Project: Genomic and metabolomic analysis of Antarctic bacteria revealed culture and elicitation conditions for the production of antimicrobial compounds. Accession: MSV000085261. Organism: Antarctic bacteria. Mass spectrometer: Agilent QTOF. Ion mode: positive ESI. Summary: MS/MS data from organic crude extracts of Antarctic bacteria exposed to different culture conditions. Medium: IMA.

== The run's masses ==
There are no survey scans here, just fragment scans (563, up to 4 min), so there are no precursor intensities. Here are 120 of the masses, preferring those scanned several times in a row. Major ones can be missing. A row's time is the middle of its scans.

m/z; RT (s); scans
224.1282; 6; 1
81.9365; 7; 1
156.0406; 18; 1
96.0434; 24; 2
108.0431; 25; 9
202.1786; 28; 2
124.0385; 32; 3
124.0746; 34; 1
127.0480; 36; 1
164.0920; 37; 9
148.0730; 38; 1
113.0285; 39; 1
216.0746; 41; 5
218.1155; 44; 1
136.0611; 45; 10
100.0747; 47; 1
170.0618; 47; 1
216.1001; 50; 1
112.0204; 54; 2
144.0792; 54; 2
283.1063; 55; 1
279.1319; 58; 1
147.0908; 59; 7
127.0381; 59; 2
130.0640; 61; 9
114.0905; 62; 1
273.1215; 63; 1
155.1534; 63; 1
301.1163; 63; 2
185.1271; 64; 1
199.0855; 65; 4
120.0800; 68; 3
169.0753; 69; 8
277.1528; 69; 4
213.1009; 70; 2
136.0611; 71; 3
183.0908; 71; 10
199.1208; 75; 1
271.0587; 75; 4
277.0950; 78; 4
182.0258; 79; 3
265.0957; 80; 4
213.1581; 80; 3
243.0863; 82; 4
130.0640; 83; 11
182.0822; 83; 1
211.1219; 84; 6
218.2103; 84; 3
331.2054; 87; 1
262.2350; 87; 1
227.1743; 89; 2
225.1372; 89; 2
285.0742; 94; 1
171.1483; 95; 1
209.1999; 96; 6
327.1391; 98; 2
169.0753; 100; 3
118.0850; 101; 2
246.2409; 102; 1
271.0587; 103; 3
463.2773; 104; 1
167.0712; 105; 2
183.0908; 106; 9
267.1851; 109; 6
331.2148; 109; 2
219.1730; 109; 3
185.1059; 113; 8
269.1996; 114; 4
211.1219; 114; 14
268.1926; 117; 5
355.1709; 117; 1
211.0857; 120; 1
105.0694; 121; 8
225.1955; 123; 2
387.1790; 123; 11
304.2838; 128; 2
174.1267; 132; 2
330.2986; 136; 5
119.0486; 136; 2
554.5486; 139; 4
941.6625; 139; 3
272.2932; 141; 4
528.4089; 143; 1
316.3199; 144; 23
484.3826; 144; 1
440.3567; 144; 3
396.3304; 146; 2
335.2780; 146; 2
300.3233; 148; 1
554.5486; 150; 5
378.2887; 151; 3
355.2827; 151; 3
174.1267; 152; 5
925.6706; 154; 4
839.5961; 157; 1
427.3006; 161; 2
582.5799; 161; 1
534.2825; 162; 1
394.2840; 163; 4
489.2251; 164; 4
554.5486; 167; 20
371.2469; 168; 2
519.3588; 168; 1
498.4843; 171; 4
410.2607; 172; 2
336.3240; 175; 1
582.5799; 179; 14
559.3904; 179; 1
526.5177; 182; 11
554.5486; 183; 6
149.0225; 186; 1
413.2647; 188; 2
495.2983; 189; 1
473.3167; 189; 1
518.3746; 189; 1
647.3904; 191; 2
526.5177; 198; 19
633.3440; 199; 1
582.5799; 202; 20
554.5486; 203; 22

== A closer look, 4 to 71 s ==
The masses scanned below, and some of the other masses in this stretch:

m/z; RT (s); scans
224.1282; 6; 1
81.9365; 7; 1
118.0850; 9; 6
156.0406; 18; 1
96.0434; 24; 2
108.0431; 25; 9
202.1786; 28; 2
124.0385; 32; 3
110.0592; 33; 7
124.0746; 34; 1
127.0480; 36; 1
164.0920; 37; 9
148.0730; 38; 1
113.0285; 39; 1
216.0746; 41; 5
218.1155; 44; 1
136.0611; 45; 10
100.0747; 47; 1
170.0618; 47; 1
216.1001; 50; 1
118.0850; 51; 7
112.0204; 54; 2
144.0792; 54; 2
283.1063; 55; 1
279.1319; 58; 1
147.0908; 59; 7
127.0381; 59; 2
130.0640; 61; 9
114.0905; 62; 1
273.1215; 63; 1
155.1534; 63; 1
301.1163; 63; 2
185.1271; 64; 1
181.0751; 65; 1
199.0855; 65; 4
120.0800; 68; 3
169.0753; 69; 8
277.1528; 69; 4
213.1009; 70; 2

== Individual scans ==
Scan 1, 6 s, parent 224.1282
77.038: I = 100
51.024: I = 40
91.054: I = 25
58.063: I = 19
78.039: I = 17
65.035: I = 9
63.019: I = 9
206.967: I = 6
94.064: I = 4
Ion formula C12H18NO3+; adduct and structure open. A better scan would help confirm this. (p = 0.95).
Peak formulas, by exact mass: 51.024 C4H3+; 77.038 C6H5+; 91.054 C7H7+; 94.064 C6H8N+

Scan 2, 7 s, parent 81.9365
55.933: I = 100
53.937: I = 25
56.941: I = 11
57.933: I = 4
Reads as inorganic or metal-containing ion. (p = 0.80)

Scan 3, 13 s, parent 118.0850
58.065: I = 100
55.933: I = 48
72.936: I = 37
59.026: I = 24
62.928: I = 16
Best ion formula, uncertain: C5H12NO2+. Much of the strong signal is not assigned to this ion.

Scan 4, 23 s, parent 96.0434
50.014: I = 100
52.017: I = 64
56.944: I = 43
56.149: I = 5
Ion C5H6NO+, likely [M+H]+ of C5H5NO; structure open. (p = 0.75).
Chance of each structure for C5H5NO [M+H]+: 2-Pyridone, O=c1cccc[nH]1, p=0.33; pyran-4-imine, N=c1ccocc1, p=0.07; 4-Pyridinol, O=c1cc[nH]cc1, p=0.05; 3-hydroxypyridine, Oc1cccnc1, p=0.04; other, p=0.51
Peak formulas, by exact mass: 52.017 C3H2N+ loss of C2H4O

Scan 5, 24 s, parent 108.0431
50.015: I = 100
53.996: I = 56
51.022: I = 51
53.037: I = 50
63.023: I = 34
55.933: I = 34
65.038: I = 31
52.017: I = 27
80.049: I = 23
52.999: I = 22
Ion C6H6NO+, likely [M+H]+ of C6H5NO; structure open. (p = 0.89).
Peak formulas, by exact mass: 51.022 C4H3+ loss of C2H3NO; 53.037 C4H5+ loss of C2HNO; 53.996 C2NO+ loss of C4H6; 63.023 C5H3+ loss of CH3NO; 65.038 C5H5+ loss of HNCO; 80.049 C5H6N+ loss of CO

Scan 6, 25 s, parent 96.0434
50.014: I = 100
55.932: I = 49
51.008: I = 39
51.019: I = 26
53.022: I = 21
Ion formula C5H6NO+; adduct and structure open. A better scan would help confirm this. Much of the strong signal is not assigned to this ion.

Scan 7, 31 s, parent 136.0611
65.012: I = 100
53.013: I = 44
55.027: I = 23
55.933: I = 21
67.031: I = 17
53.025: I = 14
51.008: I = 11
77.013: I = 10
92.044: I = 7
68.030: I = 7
Ion formula C5H6N5+; adduct and structure open. (p = 1.00).
Peak formulas, by exact mass: 53.013 C2HN2+ loss of C3H5N3; 65.012 C3HN2+ loss of C2H5N3; 77.013 C4HN2+ loss of CH5N3

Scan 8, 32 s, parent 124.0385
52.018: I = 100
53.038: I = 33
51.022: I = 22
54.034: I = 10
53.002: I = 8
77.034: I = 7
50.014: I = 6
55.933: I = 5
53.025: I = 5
Ion formula C6H6NO2+; adduct and structure open. (p = 0.99).
Peak formulas, by exact mass: 51.022 C4H3+ loss of C2H3NO2; 52.018 C3H2N+ loss of C3H4O2; 53.002 C3HO+ loss of C3H5NO; 53.038 C4H5+ loss of C2HNO2; 54.034 C3H4N+ loss of C3H2O2

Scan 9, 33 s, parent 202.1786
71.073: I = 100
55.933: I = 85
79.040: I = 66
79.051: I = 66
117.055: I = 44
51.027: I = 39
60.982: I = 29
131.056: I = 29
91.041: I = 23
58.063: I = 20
Best ion formula, uncertain: C11H24NO2+. A better scan would help confirm this. Much of the strong signal is not assigned to this ion.

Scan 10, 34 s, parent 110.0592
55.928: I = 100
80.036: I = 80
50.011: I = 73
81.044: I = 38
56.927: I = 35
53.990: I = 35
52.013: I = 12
Ion formula C6H8NO+; adduct and structure open. A better scan would help confirm this. Much of the strong signal is not assigned to this ion.

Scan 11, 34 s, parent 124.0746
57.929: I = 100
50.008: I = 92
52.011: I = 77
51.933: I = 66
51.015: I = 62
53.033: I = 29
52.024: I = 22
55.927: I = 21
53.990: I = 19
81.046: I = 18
Ion formula C7H10NO+; adduct and structure open. A better scan would help confirm this. Much of the strong signal is not assigned to this ion.

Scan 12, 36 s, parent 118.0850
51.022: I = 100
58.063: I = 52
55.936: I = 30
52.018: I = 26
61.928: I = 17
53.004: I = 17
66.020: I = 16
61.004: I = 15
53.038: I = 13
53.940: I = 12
Best ion formula, uncertain: C5H12NO2+. Much of the strong signal is not assigned to this ion.

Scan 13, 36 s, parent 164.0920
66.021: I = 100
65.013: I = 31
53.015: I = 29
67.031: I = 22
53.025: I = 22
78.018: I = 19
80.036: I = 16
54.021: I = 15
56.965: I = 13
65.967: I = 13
Likely 6-dimethylaminopurine, CN(C)c1ncnc2nc[nH]c12 (C7H9N5, [M+H]+). (p = 0.86).
Chance of each structure for C7H9N5 [M+H]+: 6-dimethylaminopurine, CN(C)c1ncnc2nc[nH]c12, p=0.86; other, p=0.14
Peak formulas, by exact mass: 53.015 C2HN2+; 65.013 C3HN2+ loss of C4H9N3; 67.031 C3H3N2+ loss of C4H7N3

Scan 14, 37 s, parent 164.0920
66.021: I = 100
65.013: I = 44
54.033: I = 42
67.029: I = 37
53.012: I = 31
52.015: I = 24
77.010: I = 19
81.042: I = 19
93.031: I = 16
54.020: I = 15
[M+H]+ of C7H9N5; best candidate, uncertain: 6-dimethylaminopurine, CN(C)c1ncnc2nc[nH]c12. (p = 0.56).
Chance of each structure for C7H9N5 [M+H]+: 6-dimethylaminopurine, CN(C)c1ncnc2nc[nH]c12, p=0.56; other, p=0.44
Peak formulas, by exact mass: 53.012 C2HN2+; 54.033 C3H4N+; 65.013 C3HN2+ loss of C4H9N3; 67.029 C3H3N2+ loss of C4H7N3

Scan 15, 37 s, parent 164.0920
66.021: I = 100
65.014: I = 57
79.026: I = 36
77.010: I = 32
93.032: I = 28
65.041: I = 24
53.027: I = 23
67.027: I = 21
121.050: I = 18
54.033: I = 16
[M+H]+ of C7H9N5; best candidate, uncertain: 6-dimethylaminopurine, CN(C)c1ncnc2nc[nH]c12. A better scan would help confirm this. (p = 0.53).
Chance of each structure for C7H9N5 [M+H]+: 6-dimethylaminopurine, CN(C)c1ncnc2nc[nH]c12, p=0.53; other, p=0.47
Peak formulas, by exact mass: 54.033 C3H4N+; 65.014 C3HN2+ loss of C4H9N3; 121.050 C5H5N4+ loss of C2H5N

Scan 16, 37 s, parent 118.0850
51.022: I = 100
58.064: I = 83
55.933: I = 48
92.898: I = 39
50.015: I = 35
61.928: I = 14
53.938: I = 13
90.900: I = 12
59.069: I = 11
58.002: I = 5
Ion formula C5H12NO2+; adduct and structure open. A better scan would help confirm this. (p = 0.96).
Peak formulas, by exact mass: 51.022 C4H3+; 58.064 C3H8N+ loss of C2H4O2

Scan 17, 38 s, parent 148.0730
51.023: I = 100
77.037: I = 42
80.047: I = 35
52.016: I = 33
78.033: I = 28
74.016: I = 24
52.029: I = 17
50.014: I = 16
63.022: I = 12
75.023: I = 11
Fragments with one fitting formula: 51.023 C4H3+.

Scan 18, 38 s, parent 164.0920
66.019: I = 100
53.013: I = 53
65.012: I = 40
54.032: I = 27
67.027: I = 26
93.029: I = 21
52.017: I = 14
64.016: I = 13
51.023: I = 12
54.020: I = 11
[M+H]+ of C7H9N5; best candidate, uncertain: 6-dimethylaminopurine, CN(C)c1ncnc2nc[nH]c12. (p = 0.56).
Chance of each structure for C7H9N5 [M+H]+: 6-dimethylaminopurine, CN(C)c1ncnc2nc[nH]c12, p=0.56; other, p=0.44
Peak formulas, by exact mass: 51.023 C4H3+; 52.017 C3H2N+; 53.013 C2HN2+; 64.016 C4H2N+; 65.012 C3HN2+ loss of C4H9N3

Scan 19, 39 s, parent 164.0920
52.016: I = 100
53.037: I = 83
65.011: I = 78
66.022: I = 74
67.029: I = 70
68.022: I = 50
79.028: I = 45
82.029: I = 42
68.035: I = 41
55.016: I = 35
Best ion formula, uncertain: C7H10N5+.

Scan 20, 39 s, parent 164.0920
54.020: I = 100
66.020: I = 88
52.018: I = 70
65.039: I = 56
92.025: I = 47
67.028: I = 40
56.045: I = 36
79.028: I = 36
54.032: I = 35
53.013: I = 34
Ion C7H10N5+, likely [M+H]+ of C7H9N5; structure open. (p = 0.83).
Peak formulas, by exact mass: 52.018 C3H2N+; 53.013 C2HN2+; 54.032 C3H4N+; 67.028 C3H3N2+ loss of C4H7N3; 79.028 C4H3N2+ loss of C3H7N3; 92.025 C4H2N3+ loss of C3H8N2

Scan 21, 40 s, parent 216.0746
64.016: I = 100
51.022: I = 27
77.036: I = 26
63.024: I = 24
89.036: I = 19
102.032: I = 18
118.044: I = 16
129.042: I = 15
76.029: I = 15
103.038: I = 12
Ion C11H10N3O2+, likely [M+H]+ of C11H9N3O2; structure open. A better scan would help confirm this. (p = 0.78).
Peak formulas, by exact mass: 51.022 C4H3+; 63.024 C5H3+; 64.016 C4H2N+; 102.032 C7H4N+

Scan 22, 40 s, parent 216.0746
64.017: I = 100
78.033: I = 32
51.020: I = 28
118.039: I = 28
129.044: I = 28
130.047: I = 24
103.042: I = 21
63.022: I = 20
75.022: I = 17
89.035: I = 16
Best ion formula, uncertain: C11H10N3O2+. A better scan would help confirm this. (p = 0.84).
Peak formulas, by exact mass: 63.022 C5H3+; 64.017 C4H2N+; 78.033 C5H4N+; 89.035 C2H5N2O2+; 118.039 C6H4N3+ loss of C5H6O2; 129.044 C8H5N2+ loss of C3H5NO2

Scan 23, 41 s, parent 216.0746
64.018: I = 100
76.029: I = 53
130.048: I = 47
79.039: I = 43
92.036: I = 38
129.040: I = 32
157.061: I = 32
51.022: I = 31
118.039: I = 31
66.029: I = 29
Best ion formula, uncertain: C11H10N3O2+. A better scan would help confirm this.

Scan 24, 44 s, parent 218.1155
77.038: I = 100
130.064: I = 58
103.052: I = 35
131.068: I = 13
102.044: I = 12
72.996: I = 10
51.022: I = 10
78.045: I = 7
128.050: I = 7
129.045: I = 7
Ion C13H16NO2+, likely [M+H]+ of C13H15NO2; structure open. (p = 0.74). Likely class: Indoles and derivatives.
Peak formulas, by exact mass: 51.022 C4H3+; 77.038 C6H5+; 128.050 C9H6N+ loss of C4H10O2; 130.064 C9H8N+ loss of C4H8O2

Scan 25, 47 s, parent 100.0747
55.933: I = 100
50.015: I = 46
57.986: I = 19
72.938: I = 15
Best ion formula, uncertain: C5H10NO+. Much of the strong signal is not assigned to this ion.

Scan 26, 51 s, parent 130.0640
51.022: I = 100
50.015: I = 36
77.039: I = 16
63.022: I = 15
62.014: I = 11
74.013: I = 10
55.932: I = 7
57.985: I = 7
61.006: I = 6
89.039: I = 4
Putatively Quinoline (C9H7N, [M+H]+): c1ccc2ncccc2c1. Class: Organoheterocyclic compounds > Quinolines and derivatives.
Peak formulas, by exact mass: 51.022 C4H3+ loss of C5H5N; 63.022 C5H3+ loss of C4H5N; 77.039 C6H5+ phenyl

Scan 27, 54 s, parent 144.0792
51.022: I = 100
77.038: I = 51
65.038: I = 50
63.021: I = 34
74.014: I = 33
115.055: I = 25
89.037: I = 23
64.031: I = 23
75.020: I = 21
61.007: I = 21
Ion formula C10H10N+; adduct and structure open. (p = 1.00). Likely class: Quinolines and derivatives.
Peak formulas, by exact mass: 51.022 C4H3+ loss of C6H7N; 65.038 C5H5+ loss of C5H5N; 77.038 C6H5+ loss of C4H5N; 89.037 C7H5+ loss of C3H5N; 115.055 C9H7+ loss of CH3N

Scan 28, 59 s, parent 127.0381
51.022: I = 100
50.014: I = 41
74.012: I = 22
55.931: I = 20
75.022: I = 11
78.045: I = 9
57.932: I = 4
Ion formula C6H7O3+; adduct and structure open. (p = 1.00).
Peak formulas, by exact mass: 51.022 C4H3+ loss of C2H4O3

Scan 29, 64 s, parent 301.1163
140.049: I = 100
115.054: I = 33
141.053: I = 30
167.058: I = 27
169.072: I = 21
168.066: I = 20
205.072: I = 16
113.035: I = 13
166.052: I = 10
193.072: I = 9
Ion C16H17N2O4+, likely [M+H]+ of C16H16N2O4; structure open. (p = 0.96). Likely class: Harmala alkaloids.
Chance of each structure for C16H16N2O4 [M+H]+: 3,4,5-trihydroxy-1-(9H-pyrido[3,4-b]indol-1-yl)pentan-1-one, O=C(CC(O)C(O)CO)c1nccc2c1[nH]c1ccccc12, p=0.47; O=C(c1nccc2c1[nH]c1ccccc12)C(O)CC(O)CO (in silico), p=0.03; other, p=0.50
Peak formulas, by exact mass: 113.035 C4H5N2O2+; 115.054 C9H7+; 140.049 C10H6N+; 167.058 C11H7N2+; 168.066 C8H10NO3+

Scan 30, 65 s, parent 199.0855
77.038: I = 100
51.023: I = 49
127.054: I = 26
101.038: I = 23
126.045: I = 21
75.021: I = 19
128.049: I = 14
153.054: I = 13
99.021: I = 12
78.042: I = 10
Ion C12H11N2O+, likely [M+H]+ of C12H10N2O; structure open. (p = 0.98).
Peak formulas, by exact mass: 51.023 C4H3+; 77.038 C6H5+; 101.038 C8H5+ loss of C4H6N2O; 127.054 C10H7+ loss of C2H4N2O; 128.049 C9H6N+ loss of C3H5NO

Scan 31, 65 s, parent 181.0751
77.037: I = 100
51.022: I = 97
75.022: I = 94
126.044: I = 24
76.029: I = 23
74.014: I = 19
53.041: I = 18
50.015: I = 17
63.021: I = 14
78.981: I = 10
Ion formula C12H9N2+; adduct and structure open. (p = 0.96).
Peak formulas, by exact mass: 51.022 C4H3+; 63.021 C5H3+; 77.037 C6H5+

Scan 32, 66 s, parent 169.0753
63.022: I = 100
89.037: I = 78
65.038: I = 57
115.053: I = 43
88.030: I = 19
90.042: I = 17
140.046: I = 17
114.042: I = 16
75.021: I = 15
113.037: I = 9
Ion formula C11H9N2+; adduct and structure open. (p = 1.00).
Peak formulas, by exact mass: 63.022 C5H3+; 65.038 C5H5+; 89.037 C7H5+ loss of C4H4N2; 113.037 C9H5+ loss of C2H4N2; 115.053 C9H7+ loss of C2H2N2

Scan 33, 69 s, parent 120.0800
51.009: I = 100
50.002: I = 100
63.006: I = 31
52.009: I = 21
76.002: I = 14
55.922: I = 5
Ion formula C8H10N+; adduct and structure open. (p = 0.99).
Peak formulas, by exact mass: 50.002 C3N+ loss of C5H10

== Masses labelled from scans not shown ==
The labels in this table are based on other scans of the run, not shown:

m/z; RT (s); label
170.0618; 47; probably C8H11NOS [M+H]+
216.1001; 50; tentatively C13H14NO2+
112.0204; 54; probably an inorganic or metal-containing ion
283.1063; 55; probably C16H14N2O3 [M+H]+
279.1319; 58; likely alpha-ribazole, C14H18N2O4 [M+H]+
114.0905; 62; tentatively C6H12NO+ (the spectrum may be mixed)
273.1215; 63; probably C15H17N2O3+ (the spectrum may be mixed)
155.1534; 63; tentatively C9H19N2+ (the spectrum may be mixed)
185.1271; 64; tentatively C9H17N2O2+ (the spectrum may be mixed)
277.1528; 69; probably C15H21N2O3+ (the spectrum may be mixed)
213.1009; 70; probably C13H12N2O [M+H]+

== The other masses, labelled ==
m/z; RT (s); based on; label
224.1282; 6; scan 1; probably C12H18NO3+
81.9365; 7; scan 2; probably an inorganic or metal-containing ion
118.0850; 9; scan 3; tentatively C5H12NO2+ (the spectrum may be mixed)
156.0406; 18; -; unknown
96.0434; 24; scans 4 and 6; probably C5H5NO [M+H]+
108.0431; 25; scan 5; probably C6H5NO [M+H]+
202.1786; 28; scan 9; tentatively C11H24NO2+ (the spectrum may be mixed)
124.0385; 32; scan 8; C6H6NO2+
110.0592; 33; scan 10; probably C6H8NO+ (the spectrum may be mixed)
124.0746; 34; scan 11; probably C7H10NO+ (the spectrum may be mixed)
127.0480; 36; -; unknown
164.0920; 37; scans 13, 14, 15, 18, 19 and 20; likely 6-dimethylaminopurine, C7H9N5 [M+H]+
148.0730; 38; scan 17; unknown
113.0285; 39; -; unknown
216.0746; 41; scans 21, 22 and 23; probably C11H9N3O2 [M+H]+
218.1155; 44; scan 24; probably C13H15NO2 [M+H]+
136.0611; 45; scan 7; C5H6N5+
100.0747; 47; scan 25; tentatively C5H10NO+ (the spectrum may be mixed)
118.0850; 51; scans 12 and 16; tentatively C5H12NO2+ (the spectrum may be mixed)
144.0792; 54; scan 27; C10H10N+
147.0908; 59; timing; probably [M+NH4]+ of the molecule that gives 130.0640 (putatively Quinoline)
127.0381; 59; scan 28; C6H7O3+
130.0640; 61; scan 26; putatively Quinoline, C9H7N [M+H]+
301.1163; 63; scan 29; probably C16H16N2O4 [M+H]+
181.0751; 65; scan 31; C12H9N2+
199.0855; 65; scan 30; probably C12H10N2O [M+H]+
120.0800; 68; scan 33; C8H10N+
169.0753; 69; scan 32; C11H9N2+

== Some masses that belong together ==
- At 61 s, 2 masses probably come from one molecule, putatively Quinoline (C9H7N): 130.0640 [M+H]+ and 147.0908 [M+NH4]+.